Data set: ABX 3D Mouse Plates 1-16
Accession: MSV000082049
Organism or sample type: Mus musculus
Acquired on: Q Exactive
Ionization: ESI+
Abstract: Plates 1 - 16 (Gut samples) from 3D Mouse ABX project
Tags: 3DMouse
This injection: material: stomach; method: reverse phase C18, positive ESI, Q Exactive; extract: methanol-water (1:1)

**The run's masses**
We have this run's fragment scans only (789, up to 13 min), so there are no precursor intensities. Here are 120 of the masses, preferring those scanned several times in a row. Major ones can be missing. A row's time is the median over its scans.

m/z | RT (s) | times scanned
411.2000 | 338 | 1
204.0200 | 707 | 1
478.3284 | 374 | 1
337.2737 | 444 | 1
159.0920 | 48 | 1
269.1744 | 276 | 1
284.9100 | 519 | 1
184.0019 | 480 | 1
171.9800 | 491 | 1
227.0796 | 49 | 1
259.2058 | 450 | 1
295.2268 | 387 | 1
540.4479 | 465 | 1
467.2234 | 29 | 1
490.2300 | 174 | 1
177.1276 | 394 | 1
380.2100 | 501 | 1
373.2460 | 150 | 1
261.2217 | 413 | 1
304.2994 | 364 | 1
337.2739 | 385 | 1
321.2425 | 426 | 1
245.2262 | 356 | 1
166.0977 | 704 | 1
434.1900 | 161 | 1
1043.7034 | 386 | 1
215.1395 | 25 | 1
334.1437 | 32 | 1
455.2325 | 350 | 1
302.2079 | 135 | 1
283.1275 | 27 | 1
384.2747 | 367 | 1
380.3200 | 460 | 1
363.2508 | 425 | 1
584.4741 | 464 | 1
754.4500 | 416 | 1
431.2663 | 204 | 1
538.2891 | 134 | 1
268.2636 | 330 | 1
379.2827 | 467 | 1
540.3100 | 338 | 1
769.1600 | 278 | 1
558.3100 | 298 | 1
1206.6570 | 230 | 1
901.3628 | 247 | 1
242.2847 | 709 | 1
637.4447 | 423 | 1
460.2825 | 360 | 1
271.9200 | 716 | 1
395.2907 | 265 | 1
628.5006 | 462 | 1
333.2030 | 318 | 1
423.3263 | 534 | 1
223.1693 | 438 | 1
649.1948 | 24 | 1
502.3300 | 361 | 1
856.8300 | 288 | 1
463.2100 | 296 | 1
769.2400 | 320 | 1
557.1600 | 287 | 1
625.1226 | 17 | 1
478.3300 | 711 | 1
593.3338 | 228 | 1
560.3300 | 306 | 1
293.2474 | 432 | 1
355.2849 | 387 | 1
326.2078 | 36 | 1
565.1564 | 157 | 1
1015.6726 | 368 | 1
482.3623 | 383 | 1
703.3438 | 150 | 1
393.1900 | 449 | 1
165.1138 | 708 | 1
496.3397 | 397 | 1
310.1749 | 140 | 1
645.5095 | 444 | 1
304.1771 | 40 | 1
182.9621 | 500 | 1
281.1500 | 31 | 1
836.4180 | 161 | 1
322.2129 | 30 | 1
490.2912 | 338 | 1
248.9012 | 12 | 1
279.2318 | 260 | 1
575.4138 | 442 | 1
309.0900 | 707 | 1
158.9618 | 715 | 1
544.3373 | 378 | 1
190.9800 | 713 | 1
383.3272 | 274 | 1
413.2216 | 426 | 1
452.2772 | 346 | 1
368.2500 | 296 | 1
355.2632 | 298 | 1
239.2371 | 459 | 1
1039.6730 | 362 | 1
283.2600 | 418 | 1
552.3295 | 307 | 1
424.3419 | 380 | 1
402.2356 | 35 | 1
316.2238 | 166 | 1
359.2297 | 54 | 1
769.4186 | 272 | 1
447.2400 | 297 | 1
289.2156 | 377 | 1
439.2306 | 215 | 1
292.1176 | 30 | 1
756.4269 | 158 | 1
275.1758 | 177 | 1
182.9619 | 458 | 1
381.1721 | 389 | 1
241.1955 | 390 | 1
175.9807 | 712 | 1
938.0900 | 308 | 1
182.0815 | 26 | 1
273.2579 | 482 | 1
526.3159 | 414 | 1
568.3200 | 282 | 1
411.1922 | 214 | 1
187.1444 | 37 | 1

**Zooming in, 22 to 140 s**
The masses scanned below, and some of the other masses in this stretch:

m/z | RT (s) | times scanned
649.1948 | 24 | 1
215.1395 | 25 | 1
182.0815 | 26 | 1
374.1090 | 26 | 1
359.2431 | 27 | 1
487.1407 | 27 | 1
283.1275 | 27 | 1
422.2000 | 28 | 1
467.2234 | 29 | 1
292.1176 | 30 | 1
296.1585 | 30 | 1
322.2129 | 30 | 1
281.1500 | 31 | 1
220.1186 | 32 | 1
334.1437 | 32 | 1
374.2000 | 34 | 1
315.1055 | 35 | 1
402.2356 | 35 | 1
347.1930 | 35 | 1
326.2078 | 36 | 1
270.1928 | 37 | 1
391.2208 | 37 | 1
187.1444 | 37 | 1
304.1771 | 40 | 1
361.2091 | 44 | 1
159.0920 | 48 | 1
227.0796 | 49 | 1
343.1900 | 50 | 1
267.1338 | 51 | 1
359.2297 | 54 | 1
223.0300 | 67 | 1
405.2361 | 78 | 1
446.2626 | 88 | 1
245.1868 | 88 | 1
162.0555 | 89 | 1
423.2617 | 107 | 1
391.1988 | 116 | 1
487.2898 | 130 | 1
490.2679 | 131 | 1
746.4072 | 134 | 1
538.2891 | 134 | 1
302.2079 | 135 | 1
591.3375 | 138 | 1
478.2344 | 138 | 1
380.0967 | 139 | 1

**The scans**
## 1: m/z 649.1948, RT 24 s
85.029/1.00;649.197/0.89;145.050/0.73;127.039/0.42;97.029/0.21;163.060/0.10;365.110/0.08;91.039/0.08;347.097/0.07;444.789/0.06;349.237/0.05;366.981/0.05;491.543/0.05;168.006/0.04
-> C25H38NaO18+; most likely C25H38O18 as [M+Na]+. No structure assigned. This ion alone may not settle the call.
Assigned peaks:
  649.197: precursor
  365.110: C14H21O11+
  163.060: C6H11O5+
  145.050: C6H9O4+
  127.039: C6H7O3+
  97.029: C5H5O2+
  91.039: C3H7O3+
  85.029: C4H5O2+

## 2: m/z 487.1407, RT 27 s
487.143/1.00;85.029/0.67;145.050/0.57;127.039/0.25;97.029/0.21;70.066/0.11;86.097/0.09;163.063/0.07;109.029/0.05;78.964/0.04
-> Candidate ion formulas, none certain: C16H27N2O15+ 0.64. Top candidate: [M+H]+ of C16H26N2O15. Under C16H27N2O15+: fragment formulas: 145.050 C6H9O4+, 127.039 C6H7O3+, 109.029 C6H5O2+, 97.029 C5H5O2+, 86.097 C5H12N+, 85.029 C4H5O2+, 70.066 C4H8N+.

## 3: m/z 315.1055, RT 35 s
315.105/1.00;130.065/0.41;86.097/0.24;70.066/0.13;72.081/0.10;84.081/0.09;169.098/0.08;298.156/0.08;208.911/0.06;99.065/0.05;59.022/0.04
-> Low-mass fragments fit 130.065 C9H8N+, 86.097 C5H12N+, 84.081 C5H10N+, 72.081 C4H10N+, 70.066 C4H8N+. Commonly read as 130.065 (indole methylene), 86.097 (leucine or isoleucine immonium), 84.081 (lysine or pipecolate immonium), though other structures fit.

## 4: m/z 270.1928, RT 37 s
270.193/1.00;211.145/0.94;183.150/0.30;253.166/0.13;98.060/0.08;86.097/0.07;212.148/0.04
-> [M+H]+ of C12H23N5O2; a weak lead is cyclo(L-Leu-Arg), CC(C)CC1NC(=O)C(CCCNC(=N)N)NC1=O or something close to it.
Assigned peaks:
  270.193: precursor
  253.166: C12H21N4O2+
  211.145: C11H19N2O2+
  183.150: C10H19N2O+
  98.060: C5H8NO+
  86.097: C5H12N+
Candidates for C12H23N5O2 [M+H]+, with the chance of each:
  cyclo(L-Leu-Arg), CC(C)CC1NC(=O)C(CCCNC(=N)N)NC1=O (36%)
  CCC(C)C1NC(=O)C(CCCNC(=N)N)NC1=O (in silico) (8%)
  something else (56%)

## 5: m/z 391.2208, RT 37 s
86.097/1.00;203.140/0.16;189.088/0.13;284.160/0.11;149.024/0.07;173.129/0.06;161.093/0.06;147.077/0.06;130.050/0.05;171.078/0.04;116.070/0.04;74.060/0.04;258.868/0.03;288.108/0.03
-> Best ion formula, uncertain: C16H31N4O7+. This scan alone may not settle the call.
Assigned peaks:
  284.160: C13H22N3O4+
  203.140: C9H19N2O3+
  189.088: C7H13N2O4+
  173.129: C8H17N2O2+
  161.093: C6H13N2O3+
  149.024: C8H5O3+
  147.077: C5H11N2O3+
  130.050: C5H8NO3+
  86.097: C5H12N+

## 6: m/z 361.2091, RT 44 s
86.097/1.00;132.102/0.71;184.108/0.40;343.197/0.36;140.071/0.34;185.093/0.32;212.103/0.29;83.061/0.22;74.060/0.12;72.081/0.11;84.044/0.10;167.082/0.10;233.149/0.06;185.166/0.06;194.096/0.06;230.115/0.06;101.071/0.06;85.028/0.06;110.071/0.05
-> [M+H]+ of C15H28N4O6; a weak lead is Gln-Thr-Leu, CC(C)CC(NC(=O)C(NC(=O)C(N)CCC(N)=O)C(C)O)C(=O)O or something close to it.
Assigned peaks:
  343.197: C15H27N4O5+
  233.149: C10H21N2O4+
  212.103: C9H14N3O3+
  194.096: C14H12N+
  185.166: C10H21N2O+
  185.093: C8H13N2O3+
  184.108: C8H14N3O2+
  167.082: C8H11N2O2+
  140.071: C7H10NO2+
  132.102: C6H14NO2+
  110.071: C5H8N3+
  101.071: C4H9N2O+
  86.097: C5H12N+
  85.028: C4H5O2+
  84.044: C4H6NO+
  83.061: C4H7N2+
  74.060: C3H8NO+
  72.081: C4H10N+
Candidates for C15H28N4O6 [M+H]+, with the chance of each:
  Gln-Thr-Leu, CC(C)CC(NC(=O)C(NC(=O)C(N)CCC(N)=O)C(C)O)C(=O)O (30%)
  Gln-Thr-Ile, CCC(C)C(NC(=O)C(NC(=O)C(N)CCC(N)=O)C(C)O)C(=O)O (11%)
  something else (59%)

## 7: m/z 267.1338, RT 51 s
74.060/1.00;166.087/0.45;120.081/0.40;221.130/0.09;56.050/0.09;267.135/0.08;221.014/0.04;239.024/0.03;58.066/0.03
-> Putatively H-Thr-Phe-OH (C13H18N2O4, [M+H]+): CC(O)C(N)C(=O)NC(Cc1ccccc1)C(=O)O. Class: Organic acids and derivatives / Carboxylic acids and derivatives.
Assigned peaks:
  267.135: precursor
  221.130: C12H17N2O2+
  166.087: C9H12NO2+ (*NC(Cc1ccccc1)C(=O)O)
  120.081: C8H10N+ phenylalanine immonium
  74.060: C3H8NO+
  58.066: C3H8N+
  56.050: C3H6N+

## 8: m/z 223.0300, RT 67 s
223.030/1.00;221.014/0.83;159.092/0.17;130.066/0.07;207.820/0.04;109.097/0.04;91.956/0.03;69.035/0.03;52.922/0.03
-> No confident match or formula.

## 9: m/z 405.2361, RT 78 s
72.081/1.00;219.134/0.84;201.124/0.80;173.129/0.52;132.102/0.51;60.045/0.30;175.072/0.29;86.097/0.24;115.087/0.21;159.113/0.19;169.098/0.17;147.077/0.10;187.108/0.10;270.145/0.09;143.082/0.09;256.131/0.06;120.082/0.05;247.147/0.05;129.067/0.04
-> C17H33N4O7+; most likely C17H32N4O7 as [M+H]+. No structure assigned. Class: Polypeptides.
Assigned peaks:
  270.145: C12H20N3O4+
  219.134: C9H19N2O4+
  201.124: C9H17N2O3+
  187.108: C8H15N2O3+
  175.072: C6H11N2O4+
  173.129: C8H17N2O2+
  169.098: C8H13N2O2+
  159.113: C7H15N2O2+
  147.077: C5H11N2O3+
  143.082: C6H11N2O2+
  132.102: C6H14NO2+
  120.082: C8H10N+
  115.087: C5H11N2O+
  86.097: C5H12N+
  72.081: C4H10N+
  60.045: C2H6NO+
Candidates for C17H32N4O7 [M+H]+, with the chance of each:
  CC(C)CC(NC(=O)C(CO)NC(=O)C(CO)NC(=O)C(N)C(C)C)C(=O)O (in silico) (11%)
  CCC(C)C(NC(=O)C(CO)NC(=O)C(CO)NC(=O)C(N)C(C)C)C(=O)O (in silico) (7%)
  something else (82%)

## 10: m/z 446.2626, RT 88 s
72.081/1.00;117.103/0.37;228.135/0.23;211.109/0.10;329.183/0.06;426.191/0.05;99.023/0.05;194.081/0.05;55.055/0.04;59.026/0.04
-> C19H36N5O7+; most likely C19H35N5O7 as [M+H]+. No structure assigned.
Assigned peaks:
  329.183: C14H25N4O5+
  228.135: C10H18N3O3+
  211.109: C10H15N2O3+
  194.081: C10H12NO3+
  117.103: C5H13N2O+
  72.081: C4H10N+
Candidates for C19H35N5O7 [M+H]+, with the chance of each:
  CC(C)CC(NC(=O)C(CO)NC(=O)C(CCC(N)=O)NC(=O)C(N)C(C)C)C(=O)O (in silico) (10%)
  CCC(C)C(NC(=O)C(CO)NC(=O)C(CCC(N)=O)NC(=O)C(N)C(C)C)C(=O)O (in silico) (5%)
  something else (85%)

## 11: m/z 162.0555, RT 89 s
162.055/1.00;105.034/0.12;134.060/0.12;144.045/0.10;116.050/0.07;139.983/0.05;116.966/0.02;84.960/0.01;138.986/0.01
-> C9H8NO2+; most likely C9H7NO2 as [M+H]+. No structure assigned.
Assigned peaks:
  162.055: precursor
  144.045: C9H6NO+
  134.060: C8H8NO+
  116.050: C8H6N+
  105.034: C7H5O+

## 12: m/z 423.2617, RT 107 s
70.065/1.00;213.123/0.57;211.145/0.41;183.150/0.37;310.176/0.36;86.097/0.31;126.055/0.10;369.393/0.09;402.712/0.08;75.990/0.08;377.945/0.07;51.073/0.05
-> C21H35N4O5+; most likely C21H34N4O5 as [M+H]+. No structure assigned.
Assigned peaks:
  310.176: C15H24N3O4+
  213.123: C10H17N2O3+
  211.145: C11H19N2O2+
  183.150: C10H19N2O+
  126.055: C6H8NO2+
  86.097: C5H12N+
  70.065: C4H8N+
Candidates for C21H34N4O5 [M+H]+, with the chance of each:
  CC(C)CC(N)C(=O)N1CCCC1C(=O)N1CCCC1C(=O)N1CCCC1C(=O)O (in silico) (12%)
  CCC(C)C(N)C(=O)N1CCCC1C(=O)N1CCCC1C(=O)N1CCCC1C(=O)O (in silico) (9%)
  something else (79%)

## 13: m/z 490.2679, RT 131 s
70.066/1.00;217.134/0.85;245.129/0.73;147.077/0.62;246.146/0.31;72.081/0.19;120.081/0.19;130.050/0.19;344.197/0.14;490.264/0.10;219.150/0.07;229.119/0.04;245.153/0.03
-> C24H36N5O6+; most likely C24H35N5O6 as [M+H]+. No structure assigned.
Assigned peaks:
  490.264: precursor
  344.197: C19H26N3O3+
  246.146: C10H20N3O4+
  245.129: C14H17N2O2+
  219.150: C13H19N2O+
  217.134: C13H17N2O+
  147.077: C5H11N2O3+
  130.050: C5H8NO3+
  120.081: C8H10N+
  72.081: C4H10N+
  70.066: C4H8N+
Candidates for C24H35N5O6 [M+H]+, with the chance of each:
  CC(C)C(NC(=O)C(Cc1ccccc1)NC(=O)C1CCCN1)C(=O)NC(CCC(N)=O)C(=O)O (in silico) (23%)
  something else (77%)

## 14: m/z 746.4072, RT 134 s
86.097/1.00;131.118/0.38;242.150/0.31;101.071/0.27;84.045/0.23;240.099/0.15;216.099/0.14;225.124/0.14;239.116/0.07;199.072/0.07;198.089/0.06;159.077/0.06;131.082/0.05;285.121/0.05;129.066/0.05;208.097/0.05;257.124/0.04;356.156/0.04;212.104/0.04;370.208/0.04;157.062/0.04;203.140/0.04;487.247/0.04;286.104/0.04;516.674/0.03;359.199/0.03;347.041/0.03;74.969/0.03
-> Low-mass fragments fit 159.077 C6H11N2O3+, 131.118 C6H15N2O+, 131.082 C5H11N2O2+, 101.071 C4H9N2O+, 86.097 C5H12N+, 84.045 C4H6NO+. Commonly read as 86.097 (leucine or isoleucine immonium), 84.045 (glutamate or glutamine fragment), though other structures fit.

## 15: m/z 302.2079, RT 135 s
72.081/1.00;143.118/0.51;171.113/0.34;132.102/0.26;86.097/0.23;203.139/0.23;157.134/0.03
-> C14H28N3O4+; most likely C14H27N3O4 as [M+H]+. No structure assigned.
Assigned peaks:
  203.139: C9H19N2O3+
  171.113: C8H15N2O2+
  143.118: C7H15N2O+
  132.102: C6H14NO2+
  86.097: C5H12N+
  72.081: C4H10N+
Candidates for C14H27N3O4 [M+H]+, with the chance of each:
  Ala-Val-Ile, CCC(C)C(NC(=O)C(NC(=O)C(C)N)C(C)C)C(=O)O (17%)
  Ala-Val-Leu, CC(C)CC(NC(=O)C(NC(=O)C(C)N)C(C)C)C(=O)O (12%)
  something else (71%)

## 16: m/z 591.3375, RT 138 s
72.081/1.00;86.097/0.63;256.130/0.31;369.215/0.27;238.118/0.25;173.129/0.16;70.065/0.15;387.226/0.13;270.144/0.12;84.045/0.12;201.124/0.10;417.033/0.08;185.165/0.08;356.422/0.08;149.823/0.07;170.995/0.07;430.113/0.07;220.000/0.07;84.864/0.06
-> Low-mass fragments fit 173.129 C8H17N2O2+, 86.097 C5H12N+, 84.045 C4H6NO+, 72.081 C4H10N+, 70.065 C4H8N+. Commonly read as 86.097 (leucine or isoleucine immonium), though other structures fit.

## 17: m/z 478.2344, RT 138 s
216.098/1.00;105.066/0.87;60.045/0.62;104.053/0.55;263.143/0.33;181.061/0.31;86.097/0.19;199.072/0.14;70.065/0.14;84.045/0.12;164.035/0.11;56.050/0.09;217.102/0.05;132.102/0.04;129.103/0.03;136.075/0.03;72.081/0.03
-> C19H36N5O7S+; most likely C19H35N5O7S as [M+H]+. No structure assigned.
Assigned peaks:
  263.143: C11H23N2O3S+
  216.098: C8H14N3O4+
  199.072: C8H11N2O4+
  181.061: C8H9N2O3+
  164.035: C8H6NO3+
  105.066: C3H9N2O2+
  104.053: C4H10NS+
  86.097: C5H12N+
  84.045: C4H6NO+
  70.065: C4H8N+
  60.045: C2H6NO+
  56.050: C3H6N+
Candidates for C19H35N5O7S [M+H]+, with the chance of each:
  CSCCC(NC(=O)C(CCC(N)=O)NC(=O)C(N)CO)C(=O)NC(CC(C)C)C(=O)O (in silico) (11%)
  CCC(C)C(NC(=O)C(CCSC)NC(=O)C(CCC(N)=O)NC(=O)C(N)CO)C(=O)O (in silico) (4%)
  something else (85%)

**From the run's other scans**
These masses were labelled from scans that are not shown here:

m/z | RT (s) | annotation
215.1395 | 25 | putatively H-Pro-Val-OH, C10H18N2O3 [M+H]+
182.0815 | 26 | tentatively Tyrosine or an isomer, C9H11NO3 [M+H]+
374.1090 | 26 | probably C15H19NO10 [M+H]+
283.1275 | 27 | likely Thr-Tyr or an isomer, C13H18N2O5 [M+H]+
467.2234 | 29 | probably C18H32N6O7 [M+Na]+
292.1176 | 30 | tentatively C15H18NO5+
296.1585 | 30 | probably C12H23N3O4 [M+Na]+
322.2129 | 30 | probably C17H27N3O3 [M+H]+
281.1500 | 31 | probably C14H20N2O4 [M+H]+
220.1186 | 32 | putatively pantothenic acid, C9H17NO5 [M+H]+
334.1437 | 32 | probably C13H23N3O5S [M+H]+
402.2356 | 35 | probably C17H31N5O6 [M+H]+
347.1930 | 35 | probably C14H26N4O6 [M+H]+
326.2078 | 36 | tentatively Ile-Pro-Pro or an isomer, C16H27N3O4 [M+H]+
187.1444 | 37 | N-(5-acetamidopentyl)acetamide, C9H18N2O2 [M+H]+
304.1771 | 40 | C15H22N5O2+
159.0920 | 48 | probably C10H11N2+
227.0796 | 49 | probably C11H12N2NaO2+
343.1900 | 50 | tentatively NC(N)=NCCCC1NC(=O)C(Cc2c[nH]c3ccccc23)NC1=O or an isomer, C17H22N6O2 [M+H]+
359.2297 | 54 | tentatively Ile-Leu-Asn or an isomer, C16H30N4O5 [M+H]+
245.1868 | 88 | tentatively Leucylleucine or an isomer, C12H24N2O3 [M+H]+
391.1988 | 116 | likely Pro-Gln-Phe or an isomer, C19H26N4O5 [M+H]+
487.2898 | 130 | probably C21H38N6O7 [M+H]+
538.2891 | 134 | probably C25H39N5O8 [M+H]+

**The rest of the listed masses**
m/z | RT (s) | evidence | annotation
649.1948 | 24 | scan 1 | probably C25H38O18 [M+Na]+
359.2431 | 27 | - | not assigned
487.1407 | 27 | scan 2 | not assigned
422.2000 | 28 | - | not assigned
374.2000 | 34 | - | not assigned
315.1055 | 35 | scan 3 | not assigned
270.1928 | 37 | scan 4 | tentatively cyclo(L-Leu-Arg) or an isomer, C12H23N5O2 [M+H]+
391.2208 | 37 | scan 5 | tentatively C16H31N4O7+
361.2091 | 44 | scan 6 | tentatively Gln-Thr-Leu or an isomer, C15H28N4O6 [M+H]+
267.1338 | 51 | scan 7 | putatively H-Thr-Phe-OH, C13H18N2O4 [M+H]+
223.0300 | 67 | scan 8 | not assigned
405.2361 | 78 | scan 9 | probably C17H32N4O7 [M+H]+
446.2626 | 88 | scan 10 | probably C19H35N5O7 [M+H]+
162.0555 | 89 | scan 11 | probably C9H7NO2 [M+H]+
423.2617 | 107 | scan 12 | probably C21H34N4O5 [M+H]+
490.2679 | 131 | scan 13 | probably C24H35N5O6 [M+H]+
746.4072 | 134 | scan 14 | not assigned
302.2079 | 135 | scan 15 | probably C14H27N3O4 [M+H]+
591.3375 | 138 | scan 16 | not assigned
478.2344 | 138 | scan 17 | probably C19H35N5O7S [M+H]+
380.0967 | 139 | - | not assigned